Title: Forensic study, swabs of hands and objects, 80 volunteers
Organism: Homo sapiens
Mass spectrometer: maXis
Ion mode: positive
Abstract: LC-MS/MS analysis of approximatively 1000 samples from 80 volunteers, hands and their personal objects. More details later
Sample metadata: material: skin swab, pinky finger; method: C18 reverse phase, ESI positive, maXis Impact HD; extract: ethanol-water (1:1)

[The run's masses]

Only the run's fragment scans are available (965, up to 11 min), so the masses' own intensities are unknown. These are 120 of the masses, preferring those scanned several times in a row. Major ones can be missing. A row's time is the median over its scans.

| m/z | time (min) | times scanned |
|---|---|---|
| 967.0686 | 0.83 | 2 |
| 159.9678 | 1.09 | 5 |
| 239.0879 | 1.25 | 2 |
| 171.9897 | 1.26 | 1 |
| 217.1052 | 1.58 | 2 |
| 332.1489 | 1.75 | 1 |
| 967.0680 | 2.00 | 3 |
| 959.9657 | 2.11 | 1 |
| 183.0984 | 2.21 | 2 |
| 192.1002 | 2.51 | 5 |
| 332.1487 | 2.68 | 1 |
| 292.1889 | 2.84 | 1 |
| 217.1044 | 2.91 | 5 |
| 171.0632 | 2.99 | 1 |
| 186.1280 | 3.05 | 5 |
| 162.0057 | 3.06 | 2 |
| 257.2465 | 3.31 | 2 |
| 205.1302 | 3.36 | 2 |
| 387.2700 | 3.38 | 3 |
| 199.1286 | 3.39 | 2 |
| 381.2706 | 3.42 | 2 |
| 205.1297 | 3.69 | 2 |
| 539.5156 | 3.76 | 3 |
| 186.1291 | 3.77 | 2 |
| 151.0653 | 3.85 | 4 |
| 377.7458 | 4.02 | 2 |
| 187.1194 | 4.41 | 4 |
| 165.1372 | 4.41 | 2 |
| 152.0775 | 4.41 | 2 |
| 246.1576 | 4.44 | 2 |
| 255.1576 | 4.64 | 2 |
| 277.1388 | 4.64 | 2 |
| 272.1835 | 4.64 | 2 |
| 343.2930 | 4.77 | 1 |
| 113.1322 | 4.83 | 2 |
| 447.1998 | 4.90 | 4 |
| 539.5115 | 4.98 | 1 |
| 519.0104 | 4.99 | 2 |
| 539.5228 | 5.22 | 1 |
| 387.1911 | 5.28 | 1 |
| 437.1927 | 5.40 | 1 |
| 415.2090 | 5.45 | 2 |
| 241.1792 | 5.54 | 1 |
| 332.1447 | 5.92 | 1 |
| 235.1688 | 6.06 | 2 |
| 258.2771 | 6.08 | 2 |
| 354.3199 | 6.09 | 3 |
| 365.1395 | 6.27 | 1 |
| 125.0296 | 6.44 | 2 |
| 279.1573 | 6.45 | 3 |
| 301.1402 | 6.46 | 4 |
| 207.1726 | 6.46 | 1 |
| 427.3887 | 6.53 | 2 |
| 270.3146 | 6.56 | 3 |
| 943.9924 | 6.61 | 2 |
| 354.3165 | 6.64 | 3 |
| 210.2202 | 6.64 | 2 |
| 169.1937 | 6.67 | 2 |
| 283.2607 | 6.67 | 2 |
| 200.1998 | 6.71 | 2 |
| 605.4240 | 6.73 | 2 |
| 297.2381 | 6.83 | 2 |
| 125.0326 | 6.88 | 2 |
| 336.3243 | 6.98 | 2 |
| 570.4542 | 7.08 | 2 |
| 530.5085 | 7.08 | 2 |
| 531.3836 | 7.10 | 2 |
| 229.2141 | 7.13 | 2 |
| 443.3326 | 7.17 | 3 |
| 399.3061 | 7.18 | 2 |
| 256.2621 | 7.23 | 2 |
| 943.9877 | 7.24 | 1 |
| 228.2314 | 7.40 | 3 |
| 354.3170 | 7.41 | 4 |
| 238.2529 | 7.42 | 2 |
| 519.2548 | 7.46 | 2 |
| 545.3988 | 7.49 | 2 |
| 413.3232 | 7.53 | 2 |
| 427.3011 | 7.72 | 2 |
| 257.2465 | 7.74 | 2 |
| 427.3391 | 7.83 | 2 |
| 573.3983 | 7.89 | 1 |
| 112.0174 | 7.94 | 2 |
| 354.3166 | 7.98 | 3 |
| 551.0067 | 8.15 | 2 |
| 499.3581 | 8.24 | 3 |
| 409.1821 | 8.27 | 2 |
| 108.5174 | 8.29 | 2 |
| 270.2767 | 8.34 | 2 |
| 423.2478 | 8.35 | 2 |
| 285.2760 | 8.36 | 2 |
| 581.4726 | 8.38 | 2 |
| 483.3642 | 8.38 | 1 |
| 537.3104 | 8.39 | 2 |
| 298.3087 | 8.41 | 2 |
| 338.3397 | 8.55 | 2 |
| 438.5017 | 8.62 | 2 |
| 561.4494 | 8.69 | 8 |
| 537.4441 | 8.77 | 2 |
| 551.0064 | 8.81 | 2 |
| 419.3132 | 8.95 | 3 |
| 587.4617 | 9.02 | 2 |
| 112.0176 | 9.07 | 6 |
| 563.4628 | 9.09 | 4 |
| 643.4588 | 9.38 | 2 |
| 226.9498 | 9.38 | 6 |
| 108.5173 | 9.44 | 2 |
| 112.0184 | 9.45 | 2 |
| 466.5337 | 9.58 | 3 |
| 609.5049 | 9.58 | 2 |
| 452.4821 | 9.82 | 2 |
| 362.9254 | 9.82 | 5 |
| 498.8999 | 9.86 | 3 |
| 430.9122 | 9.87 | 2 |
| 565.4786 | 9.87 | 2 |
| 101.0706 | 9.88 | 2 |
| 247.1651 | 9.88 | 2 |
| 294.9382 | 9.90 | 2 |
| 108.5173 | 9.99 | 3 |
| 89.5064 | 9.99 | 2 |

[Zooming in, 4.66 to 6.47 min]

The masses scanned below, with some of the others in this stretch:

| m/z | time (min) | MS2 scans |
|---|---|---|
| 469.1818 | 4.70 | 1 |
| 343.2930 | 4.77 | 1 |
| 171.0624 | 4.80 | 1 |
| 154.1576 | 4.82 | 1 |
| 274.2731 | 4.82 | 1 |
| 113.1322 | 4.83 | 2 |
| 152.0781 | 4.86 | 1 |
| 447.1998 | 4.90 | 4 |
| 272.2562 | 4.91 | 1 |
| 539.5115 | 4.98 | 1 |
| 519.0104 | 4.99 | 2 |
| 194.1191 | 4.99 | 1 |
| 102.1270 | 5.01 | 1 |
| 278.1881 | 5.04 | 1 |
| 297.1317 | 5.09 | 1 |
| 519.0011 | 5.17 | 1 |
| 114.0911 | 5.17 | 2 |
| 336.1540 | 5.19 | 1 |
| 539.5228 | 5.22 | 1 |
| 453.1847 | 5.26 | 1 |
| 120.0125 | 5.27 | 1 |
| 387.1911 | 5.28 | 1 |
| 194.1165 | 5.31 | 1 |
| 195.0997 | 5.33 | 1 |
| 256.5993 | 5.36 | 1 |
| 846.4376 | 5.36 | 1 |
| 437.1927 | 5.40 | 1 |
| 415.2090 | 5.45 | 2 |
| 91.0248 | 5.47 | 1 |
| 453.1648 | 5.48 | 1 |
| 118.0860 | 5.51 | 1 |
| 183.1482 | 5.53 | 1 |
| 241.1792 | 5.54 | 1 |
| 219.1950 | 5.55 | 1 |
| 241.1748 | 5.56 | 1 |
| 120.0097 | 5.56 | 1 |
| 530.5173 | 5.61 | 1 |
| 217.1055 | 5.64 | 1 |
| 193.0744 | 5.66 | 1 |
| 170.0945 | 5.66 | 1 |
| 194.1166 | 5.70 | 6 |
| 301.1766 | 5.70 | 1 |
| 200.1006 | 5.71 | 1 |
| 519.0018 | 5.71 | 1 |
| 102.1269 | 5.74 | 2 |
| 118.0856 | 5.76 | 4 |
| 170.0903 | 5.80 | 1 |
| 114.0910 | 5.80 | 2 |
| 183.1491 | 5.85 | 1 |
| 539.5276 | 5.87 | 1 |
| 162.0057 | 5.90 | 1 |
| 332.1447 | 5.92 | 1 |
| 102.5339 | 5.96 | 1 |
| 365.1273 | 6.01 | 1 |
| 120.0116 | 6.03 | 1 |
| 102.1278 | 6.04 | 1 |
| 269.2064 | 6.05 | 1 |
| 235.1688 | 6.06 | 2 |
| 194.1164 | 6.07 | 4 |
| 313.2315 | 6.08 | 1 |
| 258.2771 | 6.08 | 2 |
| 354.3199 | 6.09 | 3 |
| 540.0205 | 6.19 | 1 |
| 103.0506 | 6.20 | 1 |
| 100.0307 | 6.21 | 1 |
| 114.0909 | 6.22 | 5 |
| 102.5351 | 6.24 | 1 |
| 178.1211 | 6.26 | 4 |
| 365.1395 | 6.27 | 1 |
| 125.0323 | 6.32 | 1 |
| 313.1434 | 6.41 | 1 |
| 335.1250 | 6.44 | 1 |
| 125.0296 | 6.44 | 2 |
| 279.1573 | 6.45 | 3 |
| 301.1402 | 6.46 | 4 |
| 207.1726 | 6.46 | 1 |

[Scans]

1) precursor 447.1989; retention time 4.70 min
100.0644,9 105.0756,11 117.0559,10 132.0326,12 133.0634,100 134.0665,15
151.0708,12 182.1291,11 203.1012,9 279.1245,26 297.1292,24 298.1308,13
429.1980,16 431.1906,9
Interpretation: [M+Na]+ of C22H32O8; best candidate, uncertain: Didrovaltrate, CC(=O)OC1CC2C(COC(=O)CC(C)C)=COC(OC(=O)CC(C)C)C2C12CO2.
Structure candidates for C22H32O8 [M+Na]+, most likely first:
- 0.62 Didrovaltrate, CC(=O)OC1CC2C(COC(=O)CC(C)C)=COC(OC(=O)CC(C)C)C2C12CO2
- 0.38 other

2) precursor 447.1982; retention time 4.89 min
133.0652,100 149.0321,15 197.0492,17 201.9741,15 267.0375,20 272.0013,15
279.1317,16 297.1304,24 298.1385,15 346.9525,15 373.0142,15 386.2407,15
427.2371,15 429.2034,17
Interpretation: Tentatively Didrovaltrate, CC(=O)OC1CC2C(COC(=O)CC(C)C)=COC(OC(=O)CC(C)C)C2C12CO2 or a related isomer (C22H32O8, [M+Na]+). Some main peaks are unassigned, so the spectrum may be mixed.

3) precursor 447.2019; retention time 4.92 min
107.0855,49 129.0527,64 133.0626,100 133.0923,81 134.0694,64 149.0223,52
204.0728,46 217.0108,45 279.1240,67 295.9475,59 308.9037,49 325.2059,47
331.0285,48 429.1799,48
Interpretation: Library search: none. Formula: undetermined. By mass alone: 107.0855 C8H11+.

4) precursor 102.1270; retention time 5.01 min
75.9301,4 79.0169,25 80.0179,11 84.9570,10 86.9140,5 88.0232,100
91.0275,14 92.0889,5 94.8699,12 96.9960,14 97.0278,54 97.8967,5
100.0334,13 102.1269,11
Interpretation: Tentative composition C6H16N+. This spectrum alone may not be enough to confirm it. Some main peaks are unassigned, so the spectrum may be mixed.

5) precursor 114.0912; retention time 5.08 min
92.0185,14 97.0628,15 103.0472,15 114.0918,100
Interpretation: Composition C6H12NO+; not identified further. A better scan would help confirm this.

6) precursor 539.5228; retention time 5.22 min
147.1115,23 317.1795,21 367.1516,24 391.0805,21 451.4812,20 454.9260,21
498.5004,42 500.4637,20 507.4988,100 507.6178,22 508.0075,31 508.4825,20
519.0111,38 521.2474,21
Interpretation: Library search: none. Formula: undetermined. Neutral losses: CH5N to 508.4825, CH4O to 507.4988. By mass alone: 147.1115 C6H15N2O2+.

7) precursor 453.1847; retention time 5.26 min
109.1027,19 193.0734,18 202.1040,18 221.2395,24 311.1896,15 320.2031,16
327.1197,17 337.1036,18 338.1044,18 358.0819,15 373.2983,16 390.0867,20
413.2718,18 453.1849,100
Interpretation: Tentative composition C24H30NaO7+. Another ion of the same compound would help confirm this. Some main peaks are unassigned, so the spectrum may be mixed.

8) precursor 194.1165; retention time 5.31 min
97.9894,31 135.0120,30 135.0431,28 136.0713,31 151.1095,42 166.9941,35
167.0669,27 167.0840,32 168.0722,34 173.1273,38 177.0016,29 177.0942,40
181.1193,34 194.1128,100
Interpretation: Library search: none. Formula: undetermined. Neutral losses: C3H9N to 135.0431.

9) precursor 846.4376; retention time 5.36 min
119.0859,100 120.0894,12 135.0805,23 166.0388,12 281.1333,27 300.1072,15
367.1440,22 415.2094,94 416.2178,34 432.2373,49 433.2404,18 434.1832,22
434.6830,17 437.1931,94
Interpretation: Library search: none. Formula: undetermined. By mass alone: 135.0805 C9H11O+, 119.0859 C9H11+.

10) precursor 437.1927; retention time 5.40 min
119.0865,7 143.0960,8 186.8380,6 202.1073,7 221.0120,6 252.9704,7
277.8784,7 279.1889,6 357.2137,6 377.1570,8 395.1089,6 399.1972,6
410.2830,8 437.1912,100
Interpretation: Composition C24H30NaO6+; not identified further. Another ion of the same compound would help confirm this.

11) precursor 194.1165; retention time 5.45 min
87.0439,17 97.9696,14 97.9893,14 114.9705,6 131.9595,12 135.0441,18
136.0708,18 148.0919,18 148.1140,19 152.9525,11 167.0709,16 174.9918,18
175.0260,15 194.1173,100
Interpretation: Tentative composition C11H16NO2+. A better scan would help confirm this.

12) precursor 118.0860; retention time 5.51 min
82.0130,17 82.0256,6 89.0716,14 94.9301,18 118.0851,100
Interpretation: Tentative composition C5H12NO2+.

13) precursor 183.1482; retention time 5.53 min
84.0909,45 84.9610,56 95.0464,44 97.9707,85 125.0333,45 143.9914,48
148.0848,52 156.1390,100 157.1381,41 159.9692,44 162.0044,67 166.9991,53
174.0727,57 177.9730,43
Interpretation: Tentative composition C10H19N2O+. This spectrum alone may not be enough to confirm it. Some main peaks are unassigned, so the spectrum may be mixed.

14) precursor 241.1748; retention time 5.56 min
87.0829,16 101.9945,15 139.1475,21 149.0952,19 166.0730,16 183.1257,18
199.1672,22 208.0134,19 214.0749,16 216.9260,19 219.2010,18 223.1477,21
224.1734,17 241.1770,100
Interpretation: Tentative composition C12H26NaO3+. Another ion of the same compound would help confirm this. Some main peaks are unassigned, so the spectrum may be mixed.

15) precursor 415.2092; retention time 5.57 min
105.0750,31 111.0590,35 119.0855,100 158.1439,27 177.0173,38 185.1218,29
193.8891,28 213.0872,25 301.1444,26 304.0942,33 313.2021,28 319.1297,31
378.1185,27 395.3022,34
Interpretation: Tentative composition C24H31O6+. A better scan would help confirm this. Some main peaks are unassigned, so the spectrum may be mixed.

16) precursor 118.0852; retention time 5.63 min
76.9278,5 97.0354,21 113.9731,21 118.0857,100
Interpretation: Tentative composition C5H12NO2+. A better scan would help confirm this.

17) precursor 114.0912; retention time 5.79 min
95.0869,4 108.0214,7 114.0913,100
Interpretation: Tentative composition C6H12NO+. A better scan would help confirm this.

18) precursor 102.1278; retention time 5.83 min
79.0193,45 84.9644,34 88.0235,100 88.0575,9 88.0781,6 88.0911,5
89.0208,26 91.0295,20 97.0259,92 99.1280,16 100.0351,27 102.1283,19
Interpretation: Tentative composition C6H16N+. Some main peaks are unassigned, so the spectrum may be mixed.

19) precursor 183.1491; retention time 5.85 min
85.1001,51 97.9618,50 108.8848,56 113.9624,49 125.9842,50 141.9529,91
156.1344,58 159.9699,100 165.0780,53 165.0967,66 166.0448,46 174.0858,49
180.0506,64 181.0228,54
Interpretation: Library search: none. Formula: undetermined. By mass alone: 85.1001 C6H13+.

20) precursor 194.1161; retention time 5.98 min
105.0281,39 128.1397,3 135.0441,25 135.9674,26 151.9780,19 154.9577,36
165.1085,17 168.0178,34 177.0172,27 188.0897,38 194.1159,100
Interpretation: Tentative composition C11H16NO2+. A better scan would help confirm this. Some main peaks are unassigned, so the spectrum may be mixed.

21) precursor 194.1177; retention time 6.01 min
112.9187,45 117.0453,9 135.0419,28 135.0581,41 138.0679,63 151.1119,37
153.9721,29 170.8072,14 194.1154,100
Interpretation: Tentative composition C11H16NO2+. A better scan would help confirm this.

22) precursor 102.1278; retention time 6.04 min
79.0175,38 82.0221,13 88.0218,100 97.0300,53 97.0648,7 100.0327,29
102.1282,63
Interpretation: Tentative composition C6H16N+. This spectrum alone may not be enough to confirm it. Some main peaks are unassigned, so the spectrum may be mixed.

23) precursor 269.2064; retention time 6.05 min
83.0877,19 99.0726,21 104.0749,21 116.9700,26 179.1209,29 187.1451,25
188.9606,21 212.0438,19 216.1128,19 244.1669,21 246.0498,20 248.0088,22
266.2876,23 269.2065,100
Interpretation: Tentative composition C14H30NaO3+. Another ion of the same compound would help confirm this. Some main peaks are unassigned, so the spectrum may be mixed.

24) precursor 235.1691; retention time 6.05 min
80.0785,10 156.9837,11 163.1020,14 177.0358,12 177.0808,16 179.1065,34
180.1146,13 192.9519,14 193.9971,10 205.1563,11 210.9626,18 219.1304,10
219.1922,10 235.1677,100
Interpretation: Tentative composition C15H23O2+.

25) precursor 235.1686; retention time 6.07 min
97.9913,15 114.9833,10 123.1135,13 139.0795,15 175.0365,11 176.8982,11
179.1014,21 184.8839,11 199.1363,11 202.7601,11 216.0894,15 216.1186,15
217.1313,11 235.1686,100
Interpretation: Composition C15H23O2+; not identified further. A better scan would help confirm this. Some main peaks are unassigned, so the spectrum may be mixed.

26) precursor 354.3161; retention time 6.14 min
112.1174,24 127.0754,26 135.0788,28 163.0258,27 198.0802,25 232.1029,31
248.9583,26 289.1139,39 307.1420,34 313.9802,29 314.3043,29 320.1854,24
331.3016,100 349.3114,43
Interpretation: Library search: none. Formula: undetermined. By mass alone: 127.0754 C7H11O2+.

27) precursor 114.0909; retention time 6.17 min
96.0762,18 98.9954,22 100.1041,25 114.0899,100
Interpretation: Composition C6H12NO+; not identified further.

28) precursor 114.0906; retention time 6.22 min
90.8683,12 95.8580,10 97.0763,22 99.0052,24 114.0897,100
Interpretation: Tentative composition C6H12NO+.

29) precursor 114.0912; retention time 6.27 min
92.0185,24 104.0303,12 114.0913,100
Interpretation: Composition C6H12NO+; not identified further. A better scan would help confirm this.

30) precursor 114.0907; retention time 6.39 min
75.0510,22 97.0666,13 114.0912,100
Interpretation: Composition C6H12NO+; not identified further. A better scan would help confirm this.

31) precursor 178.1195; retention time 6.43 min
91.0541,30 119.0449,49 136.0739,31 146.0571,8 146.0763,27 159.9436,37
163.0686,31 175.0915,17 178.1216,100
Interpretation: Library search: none. Formula: undetermined. Neutral losses: C3H6 to 136.0739.

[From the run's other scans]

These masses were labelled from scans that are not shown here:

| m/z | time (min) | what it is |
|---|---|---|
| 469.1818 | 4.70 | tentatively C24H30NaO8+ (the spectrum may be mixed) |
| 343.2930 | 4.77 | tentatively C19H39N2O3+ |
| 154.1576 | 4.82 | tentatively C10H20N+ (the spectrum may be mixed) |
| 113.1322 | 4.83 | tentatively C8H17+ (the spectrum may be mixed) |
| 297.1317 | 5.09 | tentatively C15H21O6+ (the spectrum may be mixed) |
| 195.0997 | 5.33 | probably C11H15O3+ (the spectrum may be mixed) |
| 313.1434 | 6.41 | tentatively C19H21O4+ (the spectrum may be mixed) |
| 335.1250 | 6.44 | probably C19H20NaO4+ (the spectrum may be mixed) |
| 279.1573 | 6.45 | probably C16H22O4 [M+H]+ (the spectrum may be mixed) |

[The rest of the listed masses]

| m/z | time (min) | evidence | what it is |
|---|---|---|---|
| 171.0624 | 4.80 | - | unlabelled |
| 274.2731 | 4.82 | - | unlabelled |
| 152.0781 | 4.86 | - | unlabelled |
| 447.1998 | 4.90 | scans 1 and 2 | tentatively Didrovaltrate, C22H32O8 [M+Na]+ |
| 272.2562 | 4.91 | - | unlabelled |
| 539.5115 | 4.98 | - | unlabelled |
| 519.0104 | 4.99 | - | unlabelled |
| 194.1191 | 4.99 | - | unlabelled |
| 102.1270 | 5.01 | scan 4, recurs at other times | tentatively C6H16N+ (the spectrum may be mixed) (perhaps background, or a peak's tail) |
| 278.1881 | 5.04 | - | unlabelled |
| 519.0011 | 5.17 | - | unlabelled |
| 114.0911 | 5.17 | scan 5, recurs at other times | probably C6H12NO+ (perhaps background, or a peak's tail) |
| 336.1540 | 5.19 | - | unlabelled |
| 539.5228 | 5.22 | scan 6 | unlabelled |
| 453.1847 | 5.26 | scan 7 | tentatively C24H30NaO7+ (the spectrum may be mixed) |
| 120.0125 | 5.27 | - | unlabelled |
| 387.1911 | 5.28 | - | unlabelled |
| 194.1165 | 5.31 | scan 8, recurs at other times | unlabelled (perhaps background, or a peak's tail) |
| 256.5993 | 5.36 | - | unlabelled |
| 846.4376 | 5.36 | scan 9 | unlabelled |
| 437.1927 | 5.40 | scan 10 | probably C24H30NaO6+ |
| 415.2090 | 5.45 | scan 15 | tentatively C24H31O6+ (the spectrum may be mixed) |
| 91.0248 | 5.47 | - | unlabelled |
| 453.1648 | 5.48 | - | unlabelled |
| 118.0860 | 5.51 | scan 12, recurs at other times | tentatively C5H12NO2+ (perhaps background, or a peak's tail) |
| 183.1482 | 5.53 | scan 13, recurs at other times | tentatively C10H19N2O+ (the spectrum may be mixed) (perhaps background, or a peak's tail) |
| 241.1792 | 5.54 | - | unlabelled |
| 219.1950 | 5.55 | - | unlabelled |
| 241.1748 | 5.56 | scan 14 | tentatively C12H26NaO3+ (the spectrum may be mixed) |
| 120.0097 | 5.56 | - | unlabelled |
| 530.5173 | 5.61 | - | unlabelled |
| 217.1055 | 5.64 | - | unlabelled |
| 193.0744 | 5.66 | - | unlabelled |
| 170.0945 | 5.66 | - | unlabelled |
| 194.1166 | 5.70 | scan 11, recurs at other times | tentatively C11H16NO2+ (perhaps background, or a peak's tail) |
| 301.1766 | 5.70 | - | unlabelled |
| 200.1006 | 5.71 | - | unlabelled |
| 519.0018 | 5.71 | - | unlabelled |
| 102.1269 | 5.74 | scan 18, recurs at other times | tentatively C6H16N+ (the spectrum may be mixed) (perhaps background, or a peak's tail) |
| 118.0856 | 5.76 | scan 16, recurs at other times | tentatively C5H12NO2+ (perhaps background, or a peak's tail) |
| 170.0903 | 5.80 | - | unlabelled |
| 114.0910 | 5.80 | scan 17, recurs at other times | tentatively C6H12NO+ (perhaps background, or a peak's tail) |
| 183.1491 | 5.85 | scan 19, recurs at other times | unlabelled (perhaps background, or a peak's tail) |
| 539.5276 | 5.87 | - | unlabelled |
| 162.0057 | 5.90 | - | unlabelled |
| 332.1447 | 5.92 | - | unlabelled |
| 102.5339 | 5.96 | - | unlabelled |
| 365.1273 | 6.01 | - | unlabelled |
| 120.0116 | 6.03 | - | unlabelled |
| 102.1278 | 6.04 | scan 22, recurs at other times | tentatively C6H16N+ (the spectrum may be mixed) (perhaps background, or a peak's tail) |
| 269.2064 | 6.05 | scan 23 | tentatively C14H30NaO3+ (the spectrum may be mixed) |
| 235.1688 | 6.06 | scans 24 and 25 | tentatively C15H23O2+ |
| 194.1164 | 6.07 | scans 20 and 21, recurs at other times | tentatively C11H16NO2+ (the spectrum may be mixed) (perhaps background, or a peak's tail) |
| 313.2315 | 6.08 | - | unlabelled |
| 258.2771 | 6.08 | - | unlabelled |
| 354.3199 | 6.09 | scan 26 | unlabelled |
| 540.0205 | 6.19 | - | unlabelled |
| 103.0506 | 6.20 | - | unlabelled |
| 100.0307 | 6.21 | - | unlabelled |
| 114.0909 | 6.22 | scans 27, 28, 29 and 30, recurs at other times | probably C6H12NO+ (perhaps background, or a peak's tail) |
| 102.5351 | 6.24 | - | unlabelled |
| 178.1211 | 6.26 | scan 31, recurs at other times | unlabelled (perhaps background, or a peak's tail) |
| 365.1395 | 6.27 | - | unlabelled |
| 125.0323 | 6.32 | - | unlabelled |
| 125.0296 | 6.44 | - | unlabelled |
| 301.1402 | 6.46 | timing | probably [M+Na]+ of the molecule that gives 279.1573 (C16H22O4) |
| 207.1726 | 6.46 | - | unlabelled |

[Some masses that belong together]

- At 6.45 min, 2 masses probably come from one molecule, C16H22O4: 279.1573 [M+H]+ and 301.1402 [M+Na]+.